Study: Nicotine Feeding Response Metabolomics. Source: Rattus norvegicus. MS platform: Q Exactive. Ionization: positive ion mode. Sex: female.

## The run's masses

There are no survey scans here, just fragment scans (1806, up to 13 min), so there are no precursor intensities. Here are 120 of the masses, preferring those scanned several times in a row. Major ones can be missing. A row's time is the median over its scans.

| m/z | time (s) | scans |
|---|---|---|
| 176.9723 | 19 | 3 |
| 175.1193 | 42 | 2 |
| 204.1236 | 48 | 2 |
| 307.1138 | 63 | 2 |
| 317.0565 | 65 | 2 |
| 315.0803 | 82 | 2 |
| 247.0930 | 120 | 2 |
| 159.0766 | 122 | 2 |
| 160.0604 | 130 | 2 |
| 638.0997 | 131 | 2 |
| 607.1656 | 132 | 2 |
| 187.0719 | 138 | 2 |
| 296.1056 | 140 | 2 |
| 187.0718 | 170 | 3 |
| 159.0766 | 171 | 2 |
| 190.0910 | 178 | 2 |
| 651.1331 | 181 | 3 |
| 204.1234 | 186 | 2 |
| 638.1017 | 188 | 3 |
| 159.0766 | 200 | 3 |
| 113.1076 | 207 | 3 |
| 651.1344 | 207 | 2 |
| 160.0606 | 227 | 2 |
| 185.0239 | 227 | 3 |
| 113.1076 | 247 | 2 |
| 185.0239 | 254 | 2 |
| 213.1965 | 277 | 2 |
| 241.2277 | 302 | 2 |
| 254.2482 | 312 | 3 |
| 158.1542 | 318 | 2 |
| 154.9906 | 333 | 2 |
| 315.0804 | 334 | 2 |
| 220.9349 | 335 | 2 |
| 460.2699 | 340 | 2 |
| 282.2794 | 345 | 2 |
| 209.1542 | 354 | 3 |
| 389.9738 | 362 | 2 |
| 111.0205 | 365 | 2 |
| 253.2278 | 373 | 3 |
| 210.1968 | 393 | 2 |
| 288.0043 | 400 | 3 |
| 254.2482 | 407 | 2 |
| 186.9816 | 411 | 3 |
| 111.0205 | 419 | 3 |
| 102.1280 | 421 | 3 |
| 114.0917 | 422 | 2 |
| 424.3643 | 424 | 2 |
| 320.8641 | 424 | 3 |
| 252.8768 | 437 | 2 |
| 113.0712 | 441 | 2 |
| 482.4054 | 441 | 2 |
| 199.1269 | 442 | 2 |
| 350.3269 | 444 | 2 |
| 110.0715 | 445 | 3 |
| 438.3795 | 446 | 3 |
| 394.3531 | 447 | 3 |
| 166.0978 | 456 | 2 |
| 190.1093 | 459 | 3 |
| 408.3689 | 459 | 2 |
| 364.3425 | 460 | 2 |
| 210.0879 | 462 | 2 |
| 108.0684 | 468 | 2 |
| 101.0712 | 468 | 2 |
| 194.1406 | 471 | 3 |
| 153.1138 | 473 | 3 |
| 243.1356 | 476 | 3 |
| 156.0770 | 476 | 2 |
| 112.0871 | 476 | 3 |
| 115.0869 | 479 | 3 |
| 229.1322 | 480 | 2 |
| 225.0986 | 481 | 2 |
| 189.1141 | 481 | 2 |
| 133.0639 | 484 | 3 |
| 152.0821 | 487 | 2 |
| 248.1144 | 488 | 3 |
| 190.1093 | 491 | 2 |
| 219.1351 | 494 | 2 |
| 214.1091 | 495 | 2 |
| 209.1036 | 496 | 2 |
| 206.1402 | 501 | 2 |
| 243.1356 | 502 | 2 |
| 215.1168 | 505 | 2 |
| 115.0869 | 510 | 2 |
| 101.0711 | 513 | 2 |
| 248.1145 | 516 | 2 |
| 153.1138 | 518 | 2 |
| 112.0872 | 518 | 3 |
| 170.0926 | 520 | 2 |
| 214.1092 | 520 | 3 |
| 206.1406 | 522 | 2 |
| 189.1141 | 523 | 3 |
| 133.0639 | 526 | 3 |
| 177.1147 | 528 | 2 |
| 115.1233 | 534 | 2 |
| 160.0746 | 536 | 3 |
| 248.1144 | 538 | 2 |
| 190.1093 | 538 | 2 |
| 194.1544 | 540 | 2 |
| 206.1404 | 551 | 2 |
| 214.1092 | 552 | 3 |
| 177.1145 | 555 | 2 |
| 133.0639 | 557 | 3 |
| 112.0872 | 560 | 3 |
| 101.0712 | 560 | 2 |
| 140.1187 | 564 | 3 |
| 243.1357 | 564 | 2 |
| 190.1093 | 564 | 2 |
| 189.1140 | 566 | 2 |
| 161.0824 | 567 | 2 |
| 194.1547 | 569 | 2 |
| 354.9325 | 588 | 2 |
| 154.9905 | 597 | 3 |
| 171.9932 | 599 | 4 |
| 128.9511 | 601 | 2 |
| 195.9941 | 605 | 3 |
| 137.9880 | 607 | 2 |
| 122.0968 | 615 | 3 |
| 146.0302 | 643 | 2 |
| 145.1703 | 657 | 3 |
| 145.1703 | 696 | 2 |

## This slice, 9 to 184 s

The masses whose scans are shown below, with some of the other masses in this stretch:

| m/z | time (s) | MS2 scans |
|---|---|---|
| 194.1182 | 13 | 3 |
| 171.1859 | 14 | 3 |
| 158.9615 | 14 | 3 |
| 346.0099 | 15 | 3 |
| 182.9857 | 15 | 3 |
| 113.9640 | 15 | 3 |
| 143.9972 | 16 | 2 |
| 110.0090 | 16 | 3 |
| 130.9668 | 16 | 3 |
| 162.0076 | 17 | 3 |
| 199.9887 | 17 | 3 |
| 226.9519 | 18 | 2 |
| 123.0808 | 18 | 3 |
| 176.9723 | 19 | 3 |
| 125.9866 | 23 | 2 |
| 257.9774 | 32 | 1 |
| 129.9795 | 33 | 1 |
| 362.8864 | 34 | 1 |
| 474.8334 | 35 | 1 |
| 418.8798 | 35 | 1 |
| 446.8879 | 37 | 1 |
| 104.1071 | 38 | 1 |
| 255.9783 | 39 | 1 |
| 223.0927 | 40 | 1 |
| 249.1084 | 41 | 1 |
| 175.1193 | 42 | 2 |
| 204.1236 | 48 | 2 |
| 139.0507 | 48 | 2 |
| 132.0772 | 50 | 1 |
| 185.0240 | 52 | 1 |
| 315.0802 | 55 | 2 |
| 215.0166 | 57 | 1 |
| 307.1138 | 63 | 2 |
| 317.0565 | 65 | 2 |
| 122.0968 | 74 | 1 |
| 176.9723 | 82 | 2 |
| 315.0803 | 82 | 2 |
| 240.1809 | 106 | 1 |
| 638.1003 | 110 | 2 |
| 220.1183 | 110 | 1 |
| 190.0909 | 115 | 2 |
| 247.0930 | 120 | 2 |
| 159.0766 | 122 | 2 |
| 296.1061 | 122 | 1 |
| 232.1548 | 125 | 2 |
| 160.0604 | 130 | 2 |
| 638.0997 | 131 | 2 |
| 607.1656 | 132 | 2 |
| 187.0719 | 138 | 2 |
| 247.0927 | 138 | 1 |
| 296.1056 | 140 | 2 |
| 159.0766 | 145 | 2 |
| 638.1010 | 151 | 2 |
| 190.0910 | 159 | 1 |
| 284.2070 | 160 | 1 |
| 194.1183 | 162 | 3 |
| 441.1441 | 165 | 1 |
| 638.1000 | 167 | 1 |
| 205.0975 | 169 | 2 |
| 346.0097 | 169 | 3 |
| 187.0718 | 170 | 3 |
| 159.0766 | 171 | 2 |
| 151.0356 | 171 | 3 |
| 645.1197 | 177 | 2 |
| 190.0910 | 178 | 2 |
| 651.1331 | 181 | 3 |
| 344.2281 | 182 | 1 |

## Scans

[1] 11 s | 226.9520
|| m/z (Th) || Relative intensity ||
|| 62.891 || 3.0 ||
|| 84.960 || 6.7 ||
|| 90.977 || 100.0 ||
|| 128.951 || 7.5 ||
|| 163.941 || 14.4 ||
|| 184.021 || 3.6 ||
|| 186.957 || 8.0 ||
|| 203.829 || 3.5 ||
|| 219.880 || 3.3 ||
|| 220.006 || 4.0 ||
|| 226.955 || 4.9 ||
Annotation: Reads as salt cluster ion. (p = 0.80)

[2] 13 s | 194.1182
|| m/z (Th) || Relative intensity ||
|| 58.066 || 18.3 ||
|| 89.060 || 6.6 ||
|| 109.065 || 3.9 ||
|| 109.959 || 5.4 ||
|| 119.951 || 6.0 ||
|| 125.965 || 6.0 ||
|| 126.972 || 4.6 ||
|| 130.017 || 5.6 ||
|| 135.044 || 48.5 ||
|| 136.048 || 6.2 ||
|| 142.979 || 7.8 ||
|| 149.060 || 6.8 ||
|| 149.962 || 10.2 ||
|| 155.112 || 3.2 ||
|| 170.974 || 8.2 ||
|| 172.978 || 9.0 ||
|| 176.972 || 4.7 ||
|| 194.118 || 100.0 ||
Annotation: Losses from the precursor: C2H7N to 149.060, C3H9N to 135.044. Best ion formula, uncertain: C11H16NO2+. (p = 0.66).
Ranked candidates for C11H16NO2 [M]+:
  (3-carboxyphenyl)methyl-trimethylazanium, C[N+](C)(C)Cc1cccc(C(=O)O)c1 (46%)
  (4-carboxyphenyl)methyl-trimethylazanium, C[N+](C)(C)Cc1ccc(C(=O)O)cc1 (5%)
  not listed (49%)

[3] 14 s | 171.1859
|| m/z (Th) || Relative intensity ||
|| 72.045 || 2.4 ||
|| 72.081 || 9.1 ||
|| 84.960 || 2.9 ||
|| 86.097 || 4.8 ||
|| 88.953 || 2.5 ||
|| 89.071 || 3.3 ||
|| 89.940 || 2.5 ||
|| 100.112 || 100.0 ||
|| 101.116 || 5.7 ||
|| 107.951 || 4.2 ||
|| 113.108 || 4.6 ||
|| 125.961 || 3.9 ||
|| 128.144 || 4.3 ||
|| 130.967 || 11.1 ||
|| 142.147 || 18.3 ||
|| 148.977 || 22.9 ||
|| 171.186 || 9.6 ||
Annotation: C10H23N2+; most likely C10H22N2 as [M+H]+. No structure assigned. (p = 0.88).
Ranked candidates for C10H22N2 [M+H]+:
  N,N,N',N'-tetraethylethene-1,2-diamine, CCN(C=CN(CC)CC)CC (15%)
  not listed (85%)

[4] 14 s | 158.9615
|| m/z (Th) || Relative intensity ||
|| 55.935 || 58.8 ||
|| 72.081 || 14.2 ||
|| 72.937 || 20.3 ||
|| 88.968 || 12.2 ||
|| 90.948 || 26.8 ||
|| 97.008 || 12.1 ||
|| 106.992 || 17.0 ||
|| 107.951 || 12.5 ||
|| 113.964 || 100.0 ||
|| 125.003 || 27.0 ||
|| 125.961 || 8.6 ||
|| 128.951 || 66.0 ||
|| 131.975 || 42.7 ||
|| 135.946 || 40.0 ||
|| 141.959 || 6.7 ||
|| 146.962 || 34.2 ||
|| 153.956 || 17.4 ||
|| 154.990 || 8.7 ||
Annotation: Reads as salt cluster ion. (p = 0.80)

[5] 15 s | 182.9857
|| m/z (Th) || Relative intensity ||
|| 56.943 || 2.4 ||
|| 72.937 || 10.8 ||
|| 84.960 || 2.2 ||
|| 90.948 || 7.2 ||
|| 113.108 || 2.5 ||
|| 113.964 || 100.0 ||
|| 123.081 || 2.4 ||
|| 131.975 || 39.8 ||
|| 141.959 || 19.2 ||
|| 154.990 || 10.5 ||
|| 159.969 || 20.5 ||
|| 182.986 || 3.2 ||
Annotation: Reads as inorganic or metal-containing ion. (p = 0.80)

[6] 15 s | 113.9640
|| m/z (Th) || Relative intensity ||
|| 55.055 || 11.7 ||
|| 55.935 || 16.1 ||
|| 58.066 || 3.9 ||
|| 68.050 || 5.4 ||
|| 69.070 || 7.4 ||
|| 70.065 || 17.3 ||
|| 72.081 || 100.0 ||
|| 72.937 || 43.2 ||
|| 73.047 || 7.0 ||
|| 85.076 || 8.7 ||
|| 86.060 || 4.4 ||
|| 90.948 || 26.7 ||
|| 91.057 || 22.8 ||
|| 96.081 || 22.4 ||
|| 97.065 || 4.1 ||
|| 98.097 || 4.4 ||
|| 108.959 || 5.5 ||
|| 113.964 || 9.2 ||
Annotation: Likely iron adduct ion: FeC2H4NO+. This scan alone may not settle the call. (p = 0.95)

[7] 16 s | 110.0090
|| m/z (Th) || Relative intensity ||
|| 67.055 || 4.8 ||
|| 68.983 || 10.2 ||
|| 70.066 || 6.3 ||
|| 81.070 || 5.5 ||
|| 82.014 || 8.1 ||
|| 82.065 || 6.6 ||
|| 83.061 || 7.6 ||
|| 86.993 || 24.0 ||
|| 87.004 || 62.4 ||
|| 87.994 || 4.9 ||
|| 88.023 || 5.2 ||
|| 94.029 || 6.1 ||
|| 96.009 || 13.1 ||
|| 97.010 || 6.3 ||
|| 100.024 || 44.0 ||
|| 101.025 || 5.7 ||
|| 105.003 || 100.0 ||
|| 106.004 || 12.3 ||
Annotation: Likely magnesium adduct ion: MgC3H4NO2+. (p = 0.96)

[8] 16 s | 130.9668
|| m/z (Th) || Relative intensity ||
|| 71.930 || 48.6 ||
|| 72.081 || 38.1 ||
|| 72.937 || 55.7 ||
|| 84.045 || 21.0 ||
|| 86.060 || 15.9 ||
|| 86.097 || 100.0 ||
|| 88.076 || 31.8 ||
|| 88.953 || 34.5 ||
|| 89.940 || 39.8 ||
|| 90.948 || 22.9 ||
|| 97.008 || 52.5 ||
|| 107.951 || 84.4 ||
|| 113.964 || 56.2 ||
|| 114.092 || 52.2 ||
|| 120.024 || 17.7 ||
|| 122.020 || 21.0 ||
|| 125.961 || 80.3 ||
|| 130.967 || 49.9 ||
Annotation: Likely iron adduct ion: FeC2H5NO2+. (p = 0.97)

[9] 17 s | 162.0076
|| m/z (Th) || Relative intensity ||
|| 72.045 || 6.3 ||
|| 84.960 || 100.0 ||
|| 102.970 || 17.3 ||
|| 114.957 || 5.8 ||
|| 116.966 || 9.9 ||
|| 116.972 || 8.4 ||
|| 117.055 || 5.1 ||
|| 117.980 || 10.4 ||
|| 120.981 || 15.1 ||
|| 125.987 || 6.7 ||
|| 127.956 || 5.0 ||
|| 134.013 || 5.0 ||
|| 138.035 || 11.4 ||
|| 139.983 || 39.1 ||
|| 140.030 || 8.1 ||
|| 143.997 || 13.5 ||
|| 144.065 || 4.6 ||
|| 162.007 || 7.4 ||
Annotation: Reads as inorganic or metal-containing ion. (p = 0.80)

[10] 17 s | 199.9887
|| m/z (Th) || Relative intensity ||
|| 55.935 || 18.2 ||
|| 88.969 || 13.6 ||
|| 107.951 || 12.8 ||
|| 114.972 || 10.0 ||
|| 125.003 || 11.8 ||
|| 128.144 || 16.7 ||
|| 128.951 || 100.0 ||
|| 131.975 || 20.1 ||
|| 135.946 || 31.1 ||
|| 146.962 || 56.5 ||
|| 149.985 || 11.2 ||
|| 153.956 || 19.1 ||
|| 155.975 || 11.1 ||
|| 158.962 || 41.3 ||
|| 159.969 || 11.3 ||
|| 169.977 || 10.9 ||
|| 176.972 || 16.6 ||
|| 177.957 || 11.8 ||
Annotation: Reads as inorganic or metal-containing ion. (p = 0.80)

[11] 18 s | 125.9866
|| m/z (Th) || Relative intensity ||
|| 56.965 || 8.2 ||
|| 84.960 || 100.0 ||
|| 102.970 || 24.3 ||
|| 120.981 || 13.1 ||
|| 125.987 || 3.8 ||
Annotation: Likely calcium adduct ion: CaC3H4NO2+. (p = 0.65)

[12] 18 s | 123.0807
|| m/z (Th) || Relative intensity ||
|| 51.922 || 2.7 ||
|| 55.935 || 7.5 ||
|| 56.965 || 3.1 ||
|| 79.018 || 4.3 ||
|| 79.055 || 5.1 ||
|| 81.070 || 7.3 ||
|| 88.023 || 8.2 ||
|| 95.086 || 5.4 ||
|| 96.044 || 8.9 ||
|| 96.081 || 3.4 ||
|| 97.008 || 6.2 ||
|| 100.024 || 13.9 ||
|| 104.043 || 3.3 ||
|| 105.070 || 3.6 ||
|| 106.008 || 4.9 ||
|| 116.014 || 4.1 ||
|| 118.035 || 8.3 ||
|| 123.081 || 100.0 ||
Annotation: Losses from the precursor: H2O to 105.070, CO to 95.086, C2H2O to 81.070. C8H11O+; most likely C8H10O as [M+H]+. No structure assigned.

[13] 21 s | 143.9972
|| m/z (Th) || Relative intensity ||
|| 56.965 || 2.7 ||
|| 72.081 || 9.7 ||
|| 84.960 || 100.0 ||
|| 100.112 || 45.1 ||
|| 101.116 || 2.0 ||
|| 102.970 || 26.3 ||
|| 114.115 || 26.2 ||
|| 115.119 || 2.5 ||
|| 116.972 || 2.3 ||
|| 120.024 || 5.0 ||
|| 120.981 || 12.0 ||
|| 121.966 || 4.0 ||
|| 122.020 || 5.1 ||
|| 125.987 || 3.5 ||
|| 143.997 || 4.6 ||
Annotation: Reads as inorganic or metal-containing ion. This scan alone may not settle the call. (p = 0.78)

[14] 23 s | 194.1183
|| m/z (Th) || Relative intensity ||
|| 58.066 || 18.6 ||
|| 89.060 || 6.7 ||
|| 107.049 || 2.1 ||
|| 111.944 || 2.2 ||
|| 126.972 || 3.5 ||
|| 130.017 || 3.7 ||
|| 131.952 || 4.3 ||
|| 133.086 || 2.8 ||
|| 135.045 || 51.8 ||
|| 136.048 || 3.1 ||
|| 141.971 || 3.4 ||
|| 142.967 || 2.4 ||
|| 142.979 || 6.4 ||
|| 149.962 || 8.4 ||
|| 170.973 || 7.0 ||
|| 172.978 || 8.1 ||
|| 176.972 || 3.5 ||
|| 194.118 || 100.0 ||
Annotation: Losses from the precursor: C3H9N to 135.045. Best ion formula, uncertain: C11H16NO2+. (p = 0.66).
Ranked candidates for C11H16NO2 [M]+:
  (3-carboxyphenyl)methyl-trimethylazanium, C[N+](C)(C)Cc1cccc(C(=O)O)c1 (47%)
  (4-carboxyphenyl)methyl-trimethylazanium, C[N+](C)(C)Cc1ccc(C(=O)O)cc1 (5%)
  not listed (48%)

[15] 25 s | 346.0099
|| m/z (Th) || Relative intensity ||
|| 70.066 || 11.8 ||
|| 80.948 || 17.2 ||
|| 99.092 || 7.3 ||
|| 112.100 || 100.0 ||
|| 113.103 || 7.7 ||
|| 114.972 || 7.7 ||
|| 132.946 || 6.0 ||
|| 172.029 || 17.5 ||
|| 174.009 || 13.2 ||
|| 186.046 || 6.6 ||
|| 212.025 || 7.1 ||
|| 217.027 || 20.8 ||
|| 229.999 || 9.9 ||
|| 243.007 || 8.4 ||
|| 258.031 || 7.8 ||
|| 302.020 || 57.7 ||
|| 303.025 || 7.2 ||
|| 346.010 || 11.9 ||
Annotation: Likely iron adduct ion: FeC10H14N2O8+. This scan alone may not settle the call. (p = 0.70)

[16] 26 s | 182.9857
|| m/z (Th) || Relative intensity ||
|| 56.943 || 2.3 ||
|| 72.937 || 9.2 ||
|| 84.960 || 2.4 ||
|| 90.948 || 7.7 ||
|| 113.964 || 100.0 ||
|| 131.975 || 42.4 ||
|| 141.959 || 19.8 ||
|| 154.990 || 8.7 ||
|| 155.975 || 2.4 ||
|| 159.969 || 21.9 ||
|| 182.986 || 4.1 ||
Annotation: Reads as inorganic or metal-containing ion. (p = 0.80)

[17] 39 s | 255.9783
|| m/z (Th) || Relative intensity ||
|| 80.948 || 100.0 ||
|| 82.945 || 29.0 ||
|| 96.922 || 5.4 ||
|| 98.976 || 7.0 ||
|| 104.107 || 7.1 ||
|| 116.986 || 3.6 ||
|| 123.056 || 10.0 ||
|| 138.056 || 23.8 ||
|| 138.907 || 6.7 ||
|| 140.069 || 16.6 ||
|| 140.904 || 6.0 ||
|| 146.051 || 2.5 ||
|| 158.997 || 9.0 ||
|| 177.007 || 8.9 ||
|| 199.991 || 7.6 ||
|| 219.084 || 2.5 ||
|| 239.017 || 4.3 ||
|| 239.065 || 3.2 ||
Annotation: Formula: undetermined. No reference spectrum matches.

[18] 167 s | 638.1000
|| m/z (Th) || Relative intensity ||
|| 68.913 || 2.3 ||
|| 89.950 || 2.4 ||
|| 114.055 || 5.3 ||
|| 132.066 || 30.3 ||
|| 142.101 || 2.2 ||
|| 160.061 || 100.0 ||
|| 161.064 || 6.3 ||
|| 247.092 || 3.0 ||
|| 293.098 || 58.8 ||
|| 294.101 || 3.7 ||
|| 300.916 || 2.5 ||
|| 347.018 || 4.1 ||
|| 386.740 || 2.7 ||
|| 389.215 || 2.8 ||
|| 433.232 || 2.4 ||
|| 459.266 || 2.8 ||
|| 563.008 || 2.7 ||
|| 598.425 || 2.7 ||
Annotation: Low-mass fragments fit 132.066 C5H10NO3+, 114.055 C5H8NO2+. Formula: undetermined. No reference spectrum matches.

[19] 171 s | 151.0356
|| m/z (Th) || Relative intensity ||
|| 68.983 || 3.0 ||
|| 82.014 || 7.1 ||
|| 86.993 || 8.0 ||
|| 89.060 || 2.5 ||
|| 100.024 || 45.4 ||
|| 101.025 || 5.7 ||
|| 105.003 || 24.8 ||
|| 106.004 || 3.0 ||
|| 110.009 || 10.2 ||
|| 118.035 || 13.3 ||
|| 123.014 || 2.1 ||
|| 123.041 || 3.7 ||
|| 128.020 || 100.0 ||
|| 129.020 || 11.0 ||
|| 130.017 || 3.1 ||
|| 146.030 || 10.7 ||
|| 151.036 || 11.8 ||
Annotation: Likely magnesium adduct ion: MgC5H7N2O2+. (p = 0.79)

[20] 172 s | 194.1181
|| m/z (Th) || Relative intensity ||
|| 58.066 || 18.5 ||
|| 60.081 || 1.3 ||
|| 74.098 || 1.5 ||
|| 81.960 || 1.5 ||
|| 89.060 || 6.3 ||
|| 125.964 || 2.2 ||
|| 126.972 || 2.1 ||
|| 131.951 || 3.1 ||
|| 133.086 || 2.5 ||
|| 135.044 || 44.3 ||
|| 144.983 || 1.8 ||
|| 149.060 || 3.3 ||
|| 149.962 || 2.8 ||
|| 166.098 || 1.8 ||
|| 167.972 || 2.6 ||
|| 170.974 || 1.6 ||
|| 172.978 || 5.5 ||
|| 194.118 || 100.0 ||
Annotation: Losses from the precursor: C3H9N to 135.044. Best ion formula, uncertain: C11H16NO2+. (p = 0.66).
Ranked candidates for C11H16NO2 [M]+:
  (3-carboxyphenyl)methyl-trimethylazanium, C[N+](C)(C)Cc1cccc(C(=O)O)c1 (47%)
  (4-carboxyphenyl)methyl-trimethylazanium, C[N+](C)(C)Cc1ccc(C(=O)O)cc1 (5%)
  not listed (48%)

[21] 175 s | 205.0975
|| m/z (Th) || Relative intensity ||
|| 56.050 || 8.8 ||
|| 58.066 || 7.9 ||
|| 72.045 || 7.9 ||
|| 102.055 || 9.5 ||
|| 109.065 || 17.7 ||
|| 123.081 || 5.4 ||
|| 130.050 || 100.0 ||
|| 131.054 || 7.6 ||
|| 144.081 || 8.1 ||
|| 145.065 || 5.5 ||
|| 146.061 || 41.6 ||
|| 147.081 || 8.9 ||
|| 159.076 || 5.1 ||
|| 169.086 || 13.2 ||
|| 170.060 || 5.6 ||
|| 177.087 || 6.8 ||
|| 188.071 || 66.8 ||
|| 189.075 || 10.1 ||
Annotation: Losses from the precursor: NH3 to 188.071. [M+H]+ of C11H12N2O2, probably Tryptophan, NC(Cc1c[nH]c2ccccc12)C(=O)O. (p = 0.89). Class: Indoles and derivatives.
Ranked candidates for C11H12N2O2 [M+H]+:
  Tryptophan, NC(Cc1c[nH]c2ccccc12)C(=O)O (89%)
  not listed (11%)

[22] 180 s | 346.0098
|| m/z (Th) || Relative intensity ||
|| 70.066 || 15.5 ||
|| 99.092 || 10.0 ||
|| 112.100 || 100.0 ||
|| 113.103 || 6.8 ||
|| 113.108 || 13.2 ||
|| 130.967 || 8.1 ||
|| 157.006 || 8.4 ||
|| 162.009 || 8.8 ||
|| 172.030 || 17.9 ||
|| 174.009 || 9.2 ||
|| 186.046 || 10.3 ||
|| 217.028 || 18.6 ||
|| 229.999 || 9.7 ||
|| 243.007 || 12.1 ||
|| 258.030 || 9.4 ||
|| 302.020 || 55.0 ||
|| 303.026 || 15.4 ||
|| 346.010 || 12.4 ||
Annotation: Likely iron adduct ion: FeC10H14N2O8+. This scan alone may not settle the call. (p = 0.70)

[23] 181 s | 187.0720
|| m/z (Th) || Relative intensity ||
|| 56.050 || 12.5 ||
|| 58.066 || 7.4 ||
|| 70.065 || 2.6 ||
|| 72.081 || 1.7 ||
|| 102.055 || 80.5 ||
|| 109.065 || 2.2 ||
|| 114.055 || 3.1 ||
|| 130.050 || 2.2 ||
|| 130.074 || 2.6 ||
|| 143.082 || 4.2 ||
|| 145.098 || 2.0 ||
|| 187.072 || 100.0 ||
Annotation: Best ion formula, uncertain: C7H11N2O4+. (p = 0.60).
Ranked candidates for C7H11N2O4 [M]+:
  O=C(O)C[N+]1(CC(=O)O)C=NCC1 (11%)
  not listed (89%)

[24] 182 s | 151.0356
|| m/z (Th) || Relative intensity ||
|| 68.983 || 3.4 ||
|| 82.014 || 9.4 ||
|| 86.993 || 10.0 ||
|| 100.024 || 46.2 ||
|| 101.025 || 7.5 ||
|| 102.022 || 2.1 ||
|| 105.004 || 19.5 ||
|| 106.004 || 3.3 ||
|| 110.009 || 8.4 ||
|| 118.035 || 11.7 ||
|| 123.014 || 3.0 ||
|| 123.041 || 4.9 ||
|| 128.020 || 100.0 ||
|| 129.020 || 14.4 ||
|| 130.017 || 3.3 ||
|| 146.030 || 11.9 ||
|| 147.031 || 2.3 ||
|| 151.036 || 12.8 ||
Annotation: Likely magnesium adduct ion: MgC5H7N2O2+. (p = 0.79)

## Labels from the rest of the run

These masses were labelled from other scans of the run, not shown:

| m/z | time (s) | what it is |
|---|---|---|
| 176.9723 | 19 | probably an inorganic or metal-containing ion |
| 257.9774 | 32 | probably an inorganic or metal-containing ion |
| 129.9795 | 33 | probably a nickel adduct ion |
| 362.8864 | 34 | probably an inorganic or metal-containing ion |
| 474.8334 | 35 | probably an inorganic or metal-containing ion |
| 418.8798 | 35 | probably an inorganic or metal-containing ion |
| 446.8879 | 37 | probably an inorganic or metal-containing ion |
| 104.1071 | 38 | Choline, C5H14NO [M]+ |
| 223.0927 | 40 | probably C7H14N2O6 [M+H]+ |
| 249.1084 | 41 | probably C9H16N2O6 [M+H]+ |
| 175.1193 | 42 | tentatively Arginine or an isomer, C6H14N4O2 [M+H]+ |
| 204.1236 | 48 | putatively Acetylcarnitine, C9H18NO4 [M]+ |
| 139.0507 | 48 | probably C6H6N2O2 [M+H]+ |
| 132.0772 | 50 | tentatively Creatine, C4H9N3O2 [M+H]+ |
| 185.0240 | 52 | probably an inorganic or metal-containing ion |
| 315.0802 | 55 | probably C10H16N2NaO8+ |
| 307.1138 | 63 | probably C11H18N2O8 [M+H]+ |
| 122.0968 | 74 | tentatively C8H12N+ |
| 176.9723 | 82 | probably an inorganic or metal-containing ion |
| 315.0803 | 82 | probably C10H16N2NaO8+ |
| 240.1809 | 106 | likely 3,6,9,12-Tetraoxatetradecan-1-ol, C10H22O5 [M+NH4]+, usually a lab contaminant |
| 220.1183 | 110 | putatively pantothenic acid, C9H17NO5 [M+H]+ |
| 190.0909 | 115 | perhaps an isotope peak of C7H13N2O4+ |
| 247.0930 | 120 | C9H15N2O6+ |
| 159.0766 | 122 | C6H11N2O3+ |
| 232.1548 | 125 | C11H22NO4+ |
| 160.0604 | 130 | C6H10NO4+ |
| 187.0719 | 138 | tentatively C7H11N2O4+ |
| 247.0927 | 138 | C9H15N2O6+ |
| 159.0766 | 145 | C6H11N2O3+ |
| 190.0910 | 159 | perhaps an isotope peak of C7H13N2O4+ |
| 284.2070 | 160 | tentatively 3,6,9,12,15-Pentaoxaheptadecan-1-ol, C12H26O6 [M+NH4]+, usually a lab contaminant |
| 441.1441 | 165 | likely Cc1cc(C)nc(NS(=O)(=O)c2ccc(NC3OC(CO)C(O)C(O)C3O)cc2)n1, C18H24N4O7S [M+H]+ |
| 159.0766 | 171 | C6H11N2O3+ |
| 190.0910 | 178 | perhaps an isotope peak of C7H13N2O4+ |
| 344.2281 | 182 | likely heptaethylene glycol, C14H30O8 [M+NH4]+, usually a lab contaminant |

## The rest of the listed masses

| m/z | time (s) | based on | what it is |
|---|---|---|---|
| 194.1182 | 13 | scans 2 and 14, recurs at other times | tentatively C11H16NO2+ (perhaps background, or a peak's tail) |
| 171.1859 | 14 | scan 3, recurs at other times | probably C10H22N2 [M+H]+ (perhaps background, or a peak's tail) |
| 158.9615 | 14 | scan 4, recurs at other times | probably a salt cluster ion (perhaps background, or a peak's tail) |
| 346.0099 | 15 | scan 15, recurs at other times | probably an iron adduct ion (perhaps background, or a peak's tail) |
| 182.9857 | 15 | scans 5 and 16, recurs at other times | probably an inorganic or metal-containing ion (perhaps background, or a peak's tail) |
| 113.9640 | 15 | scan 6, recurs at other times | probably an iron adduct ion (perhaps background, or a peak's tail) |
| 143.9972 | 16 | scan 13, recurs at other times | probably an inorganic or metal-containing ion (perhaps background, or a peak's tail) |
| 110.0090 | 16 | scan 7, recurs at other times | probably a magnesium adduct ion (perhaps background, or a peak's tail) |
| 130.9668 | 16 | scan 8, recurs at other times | probably an iron adduct ion (perhaps background, or a peak's tail) |
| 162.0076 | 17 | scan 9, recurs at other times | probably an inorganic or metal-containing ion (perhaps background, or a peak's tail) |
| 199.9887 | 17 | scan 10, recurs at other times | probably an inorganic or metal-containing ion (perhaps background, or a peak's tail) |
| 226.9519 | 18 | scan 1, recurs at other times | probably a salt cluster ion (perhaps background, or a peak's tail) |
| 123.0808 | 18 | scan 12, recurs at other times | probably C8H10O [M+H]+ (perhaps background, or a peak's tail) |
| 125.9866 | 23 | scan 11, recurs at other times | probably a calcium adduct ion (perhaps background, or a peak's tail) |
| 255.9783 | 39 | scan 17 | no label |
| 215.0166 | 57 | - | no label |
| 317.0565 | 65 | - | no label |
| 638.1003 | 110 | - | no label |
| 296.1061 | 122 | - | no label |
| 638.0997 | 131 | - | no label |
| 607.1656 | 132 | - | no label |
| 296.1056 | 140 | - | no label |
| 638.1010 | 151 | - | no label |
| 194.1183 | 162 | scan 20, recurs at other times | tentatively C11H16NO2+ (perhaps background, or a peak's tail) |
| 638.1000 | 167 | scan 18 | no label |
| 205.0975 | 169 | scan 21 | likely Tryptophan, C11H12N2O2 [M+H]+ |
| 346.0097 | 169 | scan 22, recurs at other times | probably an iron adduct ion (perhaps background, or a peak's tail) |
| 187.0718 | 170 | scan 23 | tentatively C7H11N2O4+ |
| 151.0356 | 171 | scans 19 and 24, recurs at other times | probably a magnesium adduct ion (perhaps background, or a peak's tail) |
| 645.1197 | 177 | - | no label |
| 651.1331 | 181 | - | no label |